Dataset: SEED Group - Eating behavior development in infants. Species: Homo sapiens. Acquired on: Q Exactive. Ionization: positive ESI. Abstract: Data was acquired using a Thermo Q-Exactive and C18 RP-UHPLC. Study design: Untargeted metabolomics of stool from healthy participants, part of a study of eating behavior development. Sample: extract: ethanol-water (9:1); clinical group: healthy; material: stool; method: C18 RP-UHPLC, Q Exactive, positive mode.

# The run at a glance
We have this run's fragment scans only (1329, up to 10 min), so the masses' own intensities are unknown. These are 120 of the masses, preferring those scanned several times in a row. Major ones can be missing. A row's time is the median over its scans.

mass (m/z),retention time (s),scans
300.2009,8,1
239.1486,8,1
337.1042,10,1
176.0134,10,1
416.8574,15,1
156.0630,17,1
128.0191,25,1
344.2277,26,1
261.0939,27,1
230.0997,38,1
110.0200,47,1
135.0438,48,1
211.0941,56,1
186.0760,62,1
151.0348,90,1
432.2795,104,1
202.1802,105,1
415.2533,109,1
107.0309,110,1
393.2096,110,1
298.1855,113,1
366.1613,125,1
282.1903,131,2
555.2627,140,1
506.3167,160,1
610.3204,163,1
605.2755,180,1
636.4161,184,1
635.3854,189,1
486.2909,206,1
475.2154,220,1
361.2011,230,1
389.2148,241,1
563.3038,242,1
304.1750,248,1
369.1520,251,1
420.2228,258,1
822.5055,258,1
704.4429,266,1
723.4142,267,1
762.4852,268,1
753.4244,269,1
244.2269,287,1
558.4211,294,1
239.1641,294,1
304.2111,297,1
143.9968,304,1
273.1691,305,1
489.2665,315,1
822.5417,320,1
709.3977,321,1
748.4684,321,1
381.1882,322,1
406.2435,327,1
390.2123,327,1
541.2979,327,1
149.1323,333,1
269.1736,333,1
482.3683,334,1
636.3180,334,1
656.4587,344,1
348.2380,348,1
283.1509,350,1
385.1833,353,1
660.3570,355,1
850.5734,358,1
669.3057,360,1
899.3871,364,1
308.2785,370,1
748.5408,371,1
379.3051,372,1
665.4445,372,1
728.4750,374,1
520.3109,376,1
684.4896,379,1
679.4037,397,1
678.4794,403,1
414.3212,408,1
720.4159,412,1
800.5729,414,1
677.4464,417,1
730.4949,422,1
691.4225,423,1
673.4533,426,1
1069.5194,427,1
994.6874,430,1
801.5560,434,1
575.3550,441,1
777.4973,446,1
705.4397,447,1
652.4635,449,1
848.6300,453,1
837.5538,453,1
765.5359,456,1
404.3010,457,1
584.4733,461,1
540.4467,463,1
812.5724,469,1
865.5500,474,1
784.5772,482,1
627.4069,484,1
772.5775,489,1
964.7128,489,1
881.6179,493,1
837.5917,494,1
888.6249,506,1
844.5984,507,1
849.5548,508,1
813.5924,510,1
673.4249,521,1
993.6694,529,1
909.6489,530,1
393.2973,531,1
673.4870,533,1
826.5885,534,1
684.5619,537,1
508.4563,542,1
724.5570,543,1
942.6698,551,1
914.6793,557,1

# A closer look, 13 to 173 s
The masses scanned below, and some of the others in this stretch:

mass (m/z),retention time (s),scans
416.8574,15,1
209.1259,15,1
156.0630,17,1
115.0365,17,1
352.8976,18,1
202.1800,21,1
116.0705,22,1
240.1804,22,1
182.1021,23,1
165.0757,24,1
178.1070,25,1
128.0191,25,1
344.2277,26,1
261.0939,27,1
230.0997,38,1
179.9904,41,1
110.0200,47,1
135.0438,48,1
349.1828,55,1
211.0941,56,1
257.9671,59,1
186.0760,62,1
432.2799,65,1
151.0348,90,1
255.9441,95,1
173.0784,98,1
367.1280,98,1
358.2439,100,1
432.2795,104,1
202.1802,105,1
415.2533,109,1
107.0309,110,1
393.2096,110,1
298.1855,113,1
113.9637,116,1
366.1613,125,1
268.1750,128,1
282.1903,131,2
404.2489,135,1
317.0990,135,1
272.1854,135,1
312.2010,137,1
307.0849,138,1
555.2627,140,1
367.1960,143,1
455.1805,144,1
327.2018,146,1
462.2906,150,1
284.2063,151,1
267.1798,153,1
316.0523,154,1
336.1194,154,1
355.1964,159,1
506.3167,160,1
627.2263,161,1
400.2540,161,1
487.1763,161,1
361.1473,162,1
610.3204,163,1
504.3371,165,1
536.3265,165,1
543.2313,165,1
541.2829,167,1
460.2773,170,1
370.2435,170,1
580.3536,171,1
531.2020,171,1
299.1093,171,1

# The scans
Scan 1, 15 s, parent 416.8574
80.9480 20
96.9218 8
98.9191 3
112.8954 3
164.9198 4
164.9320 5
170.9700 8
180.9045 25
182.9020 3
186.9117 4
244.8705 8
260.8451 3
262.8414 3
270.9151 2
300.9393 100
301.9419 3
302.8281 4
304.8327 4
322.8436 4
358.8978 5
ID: Reads as inorganic or metal-containing ion. Confidence 0.65.

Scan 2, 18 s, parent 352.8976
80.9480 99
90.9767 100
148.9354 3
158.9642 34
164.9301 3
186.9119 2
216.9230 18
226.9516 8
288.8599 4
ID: Reads as inorganic or metal-containing ion. Confidence 0.80.

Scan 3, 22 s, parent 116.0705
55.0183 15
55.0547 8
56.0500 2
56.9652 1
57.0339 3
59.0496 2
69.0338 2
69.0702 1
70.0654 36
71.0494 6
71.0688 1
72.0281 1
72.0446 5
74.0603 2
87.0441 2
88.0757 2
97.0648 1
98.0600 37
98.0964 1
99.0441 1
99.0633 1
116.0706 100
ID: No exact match. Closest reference: 5-aminolevulinic acid, NCC(=O)CCC(=O)O ([M+H]+ 132.0655), shifted by -15.9949 (-O). Likely C5H9NO2, observed as [M+H]+. The scaffold is a hypothesis.
Fragment ions: 55.0183: C3H3O+ (C2H7NO lost); 55.0547: C4H7+ (CH3NO2 lost); 56.0500: C3H6N+ (C2H4O2 lost); 57.0339: C3H5O+ (C2H5NO lost); 69.0338: C4H5O+ (CH5NO lost); 70.0654: C4H8N+ (CH2O2 lost); 71.0494: C4H7O+ (CH3NO lost); 72.0446: C3H6NO+ (C2H4O lost); 98.0600: C5H8NO+ (H2O lost); 116.0706: precursor

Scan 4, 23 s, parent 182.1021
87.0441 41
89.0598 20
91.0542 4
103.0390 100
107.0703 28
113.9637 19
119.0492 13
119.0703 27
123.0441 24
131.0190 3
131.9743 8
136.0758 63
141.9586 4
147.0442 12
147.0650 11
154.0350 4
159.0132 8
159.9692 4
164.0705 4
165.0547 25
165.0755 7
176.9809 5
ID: C6H16NO5+; most likely C6H12O5 as [M+NH4]+. No structure assigned. Confidence 0.92.
Fragment ions: 87.0441: C4H7O2+; 89.0598: C4H9O2+ (C2H7NO3 lost); 103.0390: C4H7O3+; 107.0703: C4H11O3+ (C2H5NO2 lost); 119.0703: C5H11O3+ (CH5NO2 lost); 147.0650: C6H11O4+ (H2O + NH3 lost); 165.0755: C6H13O5+ (NH3 lost)

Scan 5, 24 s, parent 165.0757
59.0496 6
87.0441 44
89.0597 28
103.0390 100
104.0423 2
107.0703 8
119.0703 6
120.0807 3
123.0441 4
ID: Comes out with scan 4, and together they fit one molecule, C6H12O5, as [M+NH4]+ there and [M+H]+ here. So this ion is probably C6H13O5+.
Fragment ions: 59.0496: C3H7O+; 87.0441: C4H7O2+ (C2H6O3 lost); 89.0597: C4H9O2+ (C2H4O3 lost); 103.0390: C4H7O3+ (C2H6O2 lost); 107.0703: C4H11O3+ (C2H2O2 lost); 119.0703: C5H11O3+ (CH2O2 lost)

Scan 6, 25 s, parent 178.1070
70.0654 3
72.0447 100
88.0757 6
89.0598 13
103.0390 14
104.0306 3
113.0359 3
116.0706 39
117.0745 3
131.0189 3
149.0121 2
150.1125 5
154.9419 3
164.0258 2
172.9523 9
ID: C7H16NO4+; most likely C7H15NO4 as [M+H]+. No structure assigned. Confidence 0.89.
Fragment ions: 72.0447: C3H6NO+; 88.0757: C4H10NO+ (C3H6O3 lost); 89.0598: C4H9O2+ (C3H7NO2 lost); 103.0390: C4H7O3+ (C3H9NO lost); 116.0706: C5H10NO2+ (C2H6O2 lost); 150.1125: C6H16NO3+ (CO lost)
Chance of each structure for C7H15NO4 [M+H]+: 2-(2-hydroxyethoxy)ethyl N,N-dimethylcarbamate, CN(C)C(=O)OCCOCCO: 48%; not listed: 52%

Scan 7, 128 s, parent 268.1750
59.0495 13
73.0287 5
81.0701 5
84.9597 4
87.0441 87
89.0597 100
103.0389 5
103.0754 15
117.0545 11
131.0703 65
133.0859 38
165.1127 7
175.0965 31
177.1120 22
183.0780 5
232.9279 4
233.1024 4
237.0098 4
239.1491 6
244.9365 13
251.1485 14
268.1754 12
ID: C11H26NO6+; most likely C11H22O6 as [M+NH4]+. No structure assigned. Confidence 0.93.
Fragment ions: 59.0495: C3H7O+; 73.0287: C3H5O2+; 81.0701: C6H9+; 87.0441: C4H7O2+; 89.0597: C4H9O2+; 103.0389: C4H7O3+; 103.0754: C5H11O2+; 117.0545: C5H9O3+; 131.0703: C6H11O3+; 165.1127: C7H17O4+; 175.0965: C8H15O4+; 177.1120: C8H17O4+ (C3H9NO2 lost); 239.1491: C10H23O6+ (CH3N lost); 251.1485: C11H23O6+ (NH3 lost); 268.1754: precursor
Chance of each structure for C11H22O6 [M+NH4]+: COCCOCCOCCOCCOCC=O: 22%; methyl 3-[2-[2-(2-methoxyethoxy)ethoxy]ethoxy]propanoate, COCCOCCOCCOCCC(=O)OC: 14%; not listed: 64%

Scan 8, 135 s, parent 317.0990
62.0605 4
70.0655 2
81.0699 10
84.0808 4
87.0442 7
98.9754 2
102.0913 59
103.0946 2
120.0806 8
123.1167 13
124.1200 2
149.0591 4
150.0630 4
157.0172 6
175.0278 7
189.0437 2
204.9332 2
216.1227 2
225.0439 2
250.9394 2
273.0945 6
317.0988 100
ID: Low-mass fragments fit 123.1167 C9H15+, 120.0806 C8H10N+, 102.0913 C5H12NO+, 87.0442 C4H7O2+, 84.0808 C5H10N+, 81.0699 C6H9+, 62.0605 C2H8NO+. Formula: undetermined. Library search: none.

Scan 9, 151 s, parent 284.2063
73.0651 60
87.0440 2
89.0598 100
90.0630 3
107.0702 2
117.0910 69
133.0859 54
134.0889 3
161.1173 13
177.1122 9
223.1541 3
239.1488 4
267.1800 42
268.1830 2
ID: Tentatively 3,6,9,12,15-Pentaoxaheptadecan-1-ol, CCOCCOCCOCCOCCOCCO (C12H26O6, [M+NH4]+). Confidence 0.62. Class: Organooxygen compounds.
Fragment ions: 73.0651: C4H9O+; 89.0598: C4H9O2+; 117.0910: C6H13O2+; 239.1488: C10H23O6+ (C2H7N lost); 267.1800: C12H27O6+ (NH3 lost)
Chance of each structure for C12H26O6 [M+NH4]+: 3,6,9,12,15-Pentaoxaheptadecan-1-ol, CCOCCOCCOCCOCCOCCO: 62%; not listed: 38%

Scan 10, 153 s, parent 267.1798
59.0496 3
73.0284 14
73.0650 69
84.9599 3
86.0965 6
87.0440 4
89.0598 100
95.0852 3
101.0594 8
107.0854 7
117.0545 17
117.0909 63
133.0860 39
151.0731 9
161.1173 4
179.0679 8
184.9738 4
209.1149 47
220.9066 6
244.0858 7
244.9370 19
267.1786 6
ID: Elutes with scan 9, and the two masses fit one molecule, C12H26O6, as [M+NH4]+ there and [M+H]+ here. That would make the ion C12H27O6+.
Fragment ions: 73.0284: C3H5O2+; 73.0650: C4H9O+; 89.0598: C4H9O2+; 101.0594: C5H9O2+; 107.0854: C8H11+; 117.0545: C5H9O3+; 117.0909: C6H13O2+; 267.1786: precursor

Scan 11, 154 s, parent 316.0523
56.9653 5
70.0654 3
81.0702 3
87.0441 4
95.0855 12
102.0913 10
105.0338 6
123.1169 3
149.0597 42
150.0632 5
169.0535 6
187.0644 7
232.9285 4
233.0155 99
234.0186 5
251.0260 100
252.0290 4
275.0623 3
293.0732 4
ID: Reads as metal adduct ion. Confidence 0.53.

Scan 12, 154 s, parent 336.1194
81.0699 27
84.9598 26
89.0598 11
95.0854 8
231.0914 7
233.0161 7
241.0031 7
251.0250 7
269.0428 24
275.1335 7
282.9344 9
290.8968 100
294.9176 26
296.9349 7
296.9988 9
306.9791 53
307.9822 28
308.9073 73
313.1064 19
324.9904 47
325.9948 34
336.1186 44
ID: Low-mass fragments fit 95.0854 C7H11+, 89.0598 C4H9O2+, 81.0699 C6H9+. Formula: undetermined. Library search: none.

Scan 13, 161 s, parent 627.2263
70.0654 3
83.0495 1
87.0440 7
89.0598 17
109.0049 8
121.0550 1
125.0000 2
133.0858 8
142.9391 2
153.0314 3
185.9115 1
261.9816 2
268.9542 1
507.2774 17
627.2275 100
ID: Low-mass fragments fit 89.0598 C4H9O2+, 87.0440 C4H7O2+, 83.0495 C5H7O+, 70.0654 C4H8N+. Often a marker: 89.0598 (polyethylene glycol unit), 70.0654 (proline immonium); isomers are possible. Formula: undetermined. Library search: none.

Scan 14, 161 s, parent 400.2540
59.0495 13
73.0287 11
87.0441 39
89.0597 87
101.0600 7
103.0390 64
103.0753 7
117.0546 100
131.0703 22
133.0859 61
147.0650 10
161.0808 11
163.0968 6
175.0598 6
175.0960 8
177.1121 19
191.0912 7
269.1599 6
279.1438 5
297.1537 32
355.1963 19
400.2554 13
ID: C17H38NO9+; most likely C17H34O9 as [M+NH4]+. No structure assigned. Confidence 0.82.
Fragment ions: 59.0495: C3H7O+; 73.0287: C3H5O2+; 87.0441: C4H7O2+; 89.0597: C4H9O2+; 101.0600: C5H9O2+; 103.0390: C4H7O3+; 103.0753: C5H11O2+; 117.0546: C5H9O3+; 131.0703: C6H11O3+; 147.0650: C6H11O4+; 161.0808: C7H13O4+; 163.0968: C7H15O4+; 175.0598: C7H11O5+; 175.0960: C8H15O4+; 177.1121: C8H17O4+; 191.0912: C8H15O5+; 269.1599: C11H25O7+; 297.1537: C12H25O8+; 355.1963: C15H31O9+ (C2H7N lost); 400.2554: precursor

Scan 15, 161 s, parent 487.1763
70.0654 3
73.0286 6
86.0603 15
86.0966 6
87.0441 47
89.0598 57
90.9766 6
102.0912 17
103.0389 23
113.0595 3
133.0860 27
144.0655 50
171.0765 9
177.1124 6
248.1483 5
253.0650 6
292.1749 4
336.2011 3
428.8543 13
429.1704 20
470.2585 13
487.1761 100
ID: Low-mass fragments fit 171.0765 C7H11N2O3+, 144.0655 C6H10NO3+, 103.0389 C4H7O3+, 102.0912 C5H12NO+, 89.0598 C4H9O2+, 87.0441 C4H7O2+, 86.0966 C5H12N+, 86.0603 C4H8NO+, 73.0286 C3H5O2+, 70.0654 C4H8N+. Often a marker: 89.0598 (polyethylene glycol unit); isomers are possible. Tentative formulas, best first: C17H31N2O14+, score 0.50. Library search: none.

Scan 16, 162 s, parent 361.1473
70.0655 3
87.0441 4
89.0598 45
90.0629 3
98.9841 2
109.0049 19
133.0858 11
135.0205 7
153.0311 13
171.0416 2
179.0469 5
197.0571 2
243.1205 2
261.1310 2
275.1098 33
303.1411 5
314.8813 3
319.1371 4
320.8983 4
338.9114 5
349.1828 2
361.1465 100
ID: Low-mass fragments fit 89.0598 C4H9O2+, 87.0441 C4H7O2+, 70.0655 C4H8N+. Often a marker: 89.0598 (polyethylene glycol unit); isomers are possible. Tentative formulas, best first: C14H26NaO9+, score 0.17. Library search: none.

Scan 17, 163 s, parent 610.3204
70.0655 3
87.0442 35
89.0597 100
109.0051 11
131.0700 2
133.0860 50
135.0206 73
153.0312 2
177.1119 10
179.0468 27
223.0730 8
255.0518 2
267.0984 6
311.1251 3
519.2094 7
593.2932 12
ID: Mass differences fit NH3 to 593.2932. Low-mass fragments fit 89.0597 C4H9O2+, 87.0442 C4H7O2+. Often a marker: 89.0597 (polyethylene glycol unit); isomers are possible. Formula: undetermined. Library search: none.

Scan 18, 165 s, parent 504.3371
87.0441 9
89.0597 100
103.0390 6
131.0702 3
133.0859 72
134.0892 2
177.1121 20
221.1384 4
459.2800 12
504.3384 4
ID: Tentatively CCOCCOCCOCCOCCOCCOCCOCCOCCOCCOCCO (C22H46O11, [M+NH4]+). Confidence 0.64. Class: Organooxygen compounds.
Fragment ions: 87.0441: C4H7O2+; 89.0597: C4H9O2+; 103.0390: C4H7O3+; 177.1121: C8H17O4+; 459.2800: C20H43O11+ (C2H7N lost); 504.3384: precursor
Chance of each structure for C22H46O11 [M+NH4]+: CCOCCOCCOCCOCCOCCOCCOCCOCCOCCOCCO: 64%; OCCOCCOCCOCCOCCCCOCCOCCOCCOCCOCCO: 3%; not listed: 33%

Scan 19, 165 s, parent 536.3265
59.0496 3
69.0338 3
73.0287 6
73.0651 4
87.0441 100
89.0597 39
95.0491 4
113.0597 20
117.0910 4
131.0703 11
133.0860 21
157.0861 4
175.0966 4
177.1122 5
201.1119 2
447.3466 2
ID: C22H50NO13+; most likely C22H46O13 as [M+NH4]+. No structure assigned. Confidence 0.84. Class: Organooxygen compounds.
Fragment ions: 73.0287: C3H5O2+; 87.0441: C4H7O2+; 89.0597: C4H9O2+; 95.0491: C6H7O+; 113.0597: C6H9O2+; 131.0703: C6H11O3+; 175.0966: C8H15O4+; 177.1122: C8H17O4+

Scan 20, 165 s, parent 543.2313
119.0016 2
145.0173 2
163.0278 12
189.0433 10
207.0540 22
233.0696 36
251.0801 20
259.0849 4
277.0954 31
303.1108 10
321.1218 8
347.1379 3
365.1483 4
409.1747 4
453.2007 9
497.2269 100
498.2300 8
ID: Best ion formula, uncertain: C26H36N2NaO9+. Another ion of the same compound would help confirm this. Confidence 0.67.
Fragment ions: 189.0433: C11H6N2Na+; 233.0696: C13H10N2NaO+; 251.0801: C13H12N2NaO2+; 277.0954: C15H14N2NaO2+; 303.1108: C17H16N2NaO2+; 321.1218: C17H18N2NaO3+; 365.1483: C19H22N2NaO4+; 497.2269: C25H34N2NaO7+ (CH2O2 lost)

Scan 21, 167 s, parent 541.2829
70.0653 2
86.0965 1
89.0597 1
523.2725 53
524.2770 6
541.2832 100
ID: Comes out with scan 19, and together they fit one molecule, C22H46O13, as [M+NH4]+ there and [M+Na]+ here. The ion is then C22H46NaO13+.
Fragment ions: 523.2725: C22H44NaO12+ (H2O lost); 541.2832: precursor
Chance of each structure for C22H46O13 [M+Na]+: OCCOCCOCCOCCOCCOCCOCCOCCOCCOCCOCC(O)O (in silico): 6%; OCCOCCOCCOCCOCCOCCOCCOCCOCCOCCOCCOO (in silico): 5%; not listed: 89%

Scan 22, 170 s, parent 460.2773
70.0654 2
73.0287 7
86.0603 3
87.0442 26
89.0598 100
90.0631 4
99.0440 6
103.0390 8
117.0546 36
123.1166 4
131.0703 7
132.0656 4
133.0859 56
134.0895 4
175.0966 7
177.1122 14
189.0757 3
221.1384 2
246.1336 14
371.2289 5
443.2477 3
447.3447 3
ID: Tentatively O=C(O)CCOCCOCCOCCOCCOCCOCCOCCOCCO (C19H38O11, [M+NH4]+). Confidence 0.53.
Fragment ions: 73.0287: C3H5O2+; 87.0442: C4H7O2+; 89.0598: C4H9O2+; 99.0440: C5H7O2+; 103.0390: C4H7O3+; 117.0546: C5H9O3+; 131.0703: C6H11O3+; 175.0966: C8H15O4+; 177.1122: C8H17O4+; 246.1336: C11H20NO5+; 371.2289: C16H35O9+ (C3H7NO2 lost)
Chance of each structure for C19H38O11 [M+NH4]+: O=C(O)CCOCCOCCOCCOCCOCCOCCOCCOCCO: 53%; not listed: 47%

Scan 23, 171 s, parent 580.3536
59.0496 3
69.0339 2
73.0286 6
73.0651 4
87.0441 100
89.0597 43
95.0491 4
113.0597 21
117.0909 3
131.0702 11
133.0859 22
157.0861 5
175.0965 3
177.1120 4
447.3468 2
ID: Best ion formula, uncertain: C24H54NO14+. Confidence 0.66. Class: Organooxygen compounds.
Fragment ions: 73.0286: C3H5O2+; 73.0651: C4H9O+; 87.0441: C4H7O2+; 89.0597: C4H9O2+; 95.0491: C6H7O+; 113.0597: C6H9O2+; 131.0702: C6H11O3+; 157.0861: C8H13O3+; 177.1120: C8H17O4+
Chance of each structure for C24H50O14 [M+NH4]+: OCCOCCOCCOCCOCCOCCOCCOCCOCCOCCOCCOCCOO: 20%; OCCOCCOCCOCCOCCOCCOOCCOCCOCCOCCOCCOCCO: 4%; not listed: 76%

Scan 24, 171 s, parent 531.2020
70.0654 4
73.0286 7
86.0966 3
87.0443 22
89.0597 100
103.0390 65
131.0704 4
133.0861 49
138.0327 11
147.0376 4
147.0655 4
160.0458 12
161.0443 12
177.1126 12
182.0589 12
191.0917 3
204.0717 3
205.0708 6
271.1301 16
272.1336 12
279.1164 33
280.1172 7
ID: Low-mass fragments fit 103.0390 C4H7O3+, 89.0597 C4H9O2+, 87.0443 C4H7O2+, 73.0286 C3H5O2+. Often a marker: 89.0597 (polyethylene glycol unit); isomers are possible. Formula: undetermined. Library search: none.

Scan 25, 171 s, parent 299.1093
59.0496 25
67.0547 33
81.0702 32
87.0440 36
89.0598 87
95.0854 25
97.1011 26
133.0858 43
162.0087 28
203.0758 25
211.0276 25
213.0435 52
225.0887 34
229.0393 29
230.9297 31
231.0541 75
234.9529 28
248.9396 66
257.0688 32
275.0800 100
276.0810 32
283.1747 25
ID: Low-mass fragments fit 97.1011 C7H13+, 95.0854 C7H11+, 89.0598 C4H9O2+, 87.0440 C4H7O2+, 81.0702 C6H9+, 67.0547 C5H7+, 59.0496 C3H7O+. Often a marker: 89.0598 (polyethylene glycol unit); isomers are possible. Formula: undetermined. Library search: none.

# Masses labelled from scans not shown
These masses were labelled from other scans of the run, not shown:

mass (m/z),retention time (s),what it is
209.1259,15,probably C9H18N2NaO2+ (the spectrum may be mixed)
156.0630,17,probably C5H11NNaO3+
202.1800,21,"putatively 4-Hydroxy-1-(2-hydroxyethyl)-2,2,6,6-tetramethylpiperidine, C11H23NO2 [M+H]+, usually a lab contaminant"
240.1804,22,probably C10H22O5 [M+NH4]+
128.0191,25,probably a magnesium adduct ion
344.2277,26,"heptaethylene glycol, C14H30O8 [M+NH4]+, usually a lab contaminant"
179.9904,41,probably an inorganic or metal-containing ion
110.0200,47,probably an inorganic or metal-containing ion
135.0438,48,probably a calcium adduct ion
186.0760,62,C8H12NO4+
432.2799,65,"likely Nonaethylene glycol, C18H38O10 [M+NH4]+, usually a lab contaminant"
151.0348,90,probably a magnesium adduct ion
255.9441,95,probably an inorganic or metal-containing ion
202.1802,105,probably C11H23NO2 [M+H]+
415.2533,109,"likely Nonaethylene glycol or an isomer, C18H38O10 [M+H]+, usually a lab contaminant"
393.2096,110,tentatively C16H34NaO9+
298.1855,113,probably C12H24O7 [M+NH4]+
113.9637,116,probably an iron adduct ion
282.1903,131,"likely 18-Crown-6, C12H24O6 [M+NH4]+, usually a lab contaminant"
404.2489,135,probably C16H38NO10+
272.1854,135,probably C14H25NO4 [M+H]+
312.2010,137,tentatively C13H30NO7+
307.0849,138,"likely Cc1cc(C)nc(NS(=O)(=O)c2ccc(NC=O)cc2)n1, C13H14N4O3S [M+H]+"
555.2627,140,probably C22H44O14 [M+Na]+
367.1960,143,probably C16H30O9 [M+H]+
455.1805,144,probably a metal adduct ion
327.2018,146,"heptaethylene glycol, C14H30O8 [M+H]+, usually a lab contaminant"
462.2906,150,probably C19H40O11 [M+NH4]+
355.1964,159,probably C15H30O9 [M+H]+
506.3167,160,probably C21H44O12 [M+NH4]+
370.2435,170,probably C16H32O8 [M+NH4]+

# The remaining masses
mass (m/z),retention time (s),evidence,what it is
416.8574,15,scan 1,probably an inorganic or metal-containing ion
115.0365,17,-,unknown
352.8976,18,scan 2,probably an inorganic or metal-containing ion
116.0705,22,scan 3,probably C5H9NO2 [M+H]+
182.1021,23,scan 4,probably C6H12O5 [M+NH4]+
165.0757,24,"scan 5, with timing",probably [M+H]+ of the molecule that gives 182.1021 (C6H12O5)
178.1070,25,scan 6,probably C7H15NO4 [M+H]+
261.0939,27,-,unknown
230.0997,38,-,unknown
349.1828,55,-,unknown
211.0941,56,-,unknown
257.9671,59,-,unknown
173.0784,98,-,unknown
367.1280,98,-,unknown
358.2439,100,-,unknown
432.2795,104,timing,"probably [M+NH4]+ of the molecule that gives 415.2533 (likely Nonaethylene glycol or an isomer), usually a lab contaminant"
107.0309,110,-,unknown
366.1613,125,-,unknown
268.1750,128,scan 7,probably C11H22O6 [M+NH4]+
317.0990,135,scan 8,unknown
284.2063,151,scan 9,"tentatively 3,6,9,12,15-Pentaoxaheptadecan-1-ol, C12H26O6 [M+NH4]+, usually a lab contaminant"
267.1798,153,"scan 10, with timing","probably [M+H]+ of the molecule that gives 284.2063 (tentatively 3,6,9,12,15-Pentaoxaheptadecan-1-ol), usually a lab contaminant"
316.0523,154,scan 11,probably a metal adduct ion
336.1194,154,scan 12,unknown
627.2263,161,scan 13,unknown
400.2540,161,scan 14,probably C17H34O9 [M+NH4]+
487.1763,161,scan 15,unknown
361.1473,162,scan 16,unknown
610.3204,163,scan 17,unknown
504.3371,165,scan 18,"tentatively CCOCCOCCOCCOCCOCCOCCOCCOCCOCCOCCO, C22H46O11 [M+NH4]+, usually a lab contaminant"
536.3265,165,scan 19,probably C22H46O13 [M+NH4]+
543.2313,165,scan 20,tentatively C26H36N2NaO9+
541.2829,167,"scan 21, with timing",probably [M+Na]+ of the molecule that gives 536.3265 (C22H46O13)
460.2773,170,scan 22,"tentatively O=C(O)CCOCCOCCOCCOCCOCCOCCOCCOCCO, C19H38O11 [M+NH4]+, usually a lab contaminant"
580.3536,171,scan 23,tentatively C24H54NO14+
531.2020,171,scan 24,unknown
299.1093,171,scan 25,unknown

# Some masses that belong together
- At 23 s, 2 masses probably come from one molecule, C6H12O5: 182.1021 [M+NH4]+ and 165.0757 [M+H]+.
- At 109 s, 2 masses probably come from one molecule, likely Nonaethylene glycol or an isomer (C18H38O10), usually a lab contaminant: 415.2533 [M+H]+ and 432.2795 [M+NH4]+.
- At 151 s, 2 masses probably come from one molecule, tentatively 3,6,9,12,15-Pentaoxaheptadecan-1-ol (C12H26O6), usually a lab contaminant: 284.2063 [M+NH4]+ and 267.1798 [M+H]+.
- At 165 s, 2 masses probably come from one molecule, C22H46O13: 536.3265 [M+NH4]+ and 541.2829 [M+Na]+.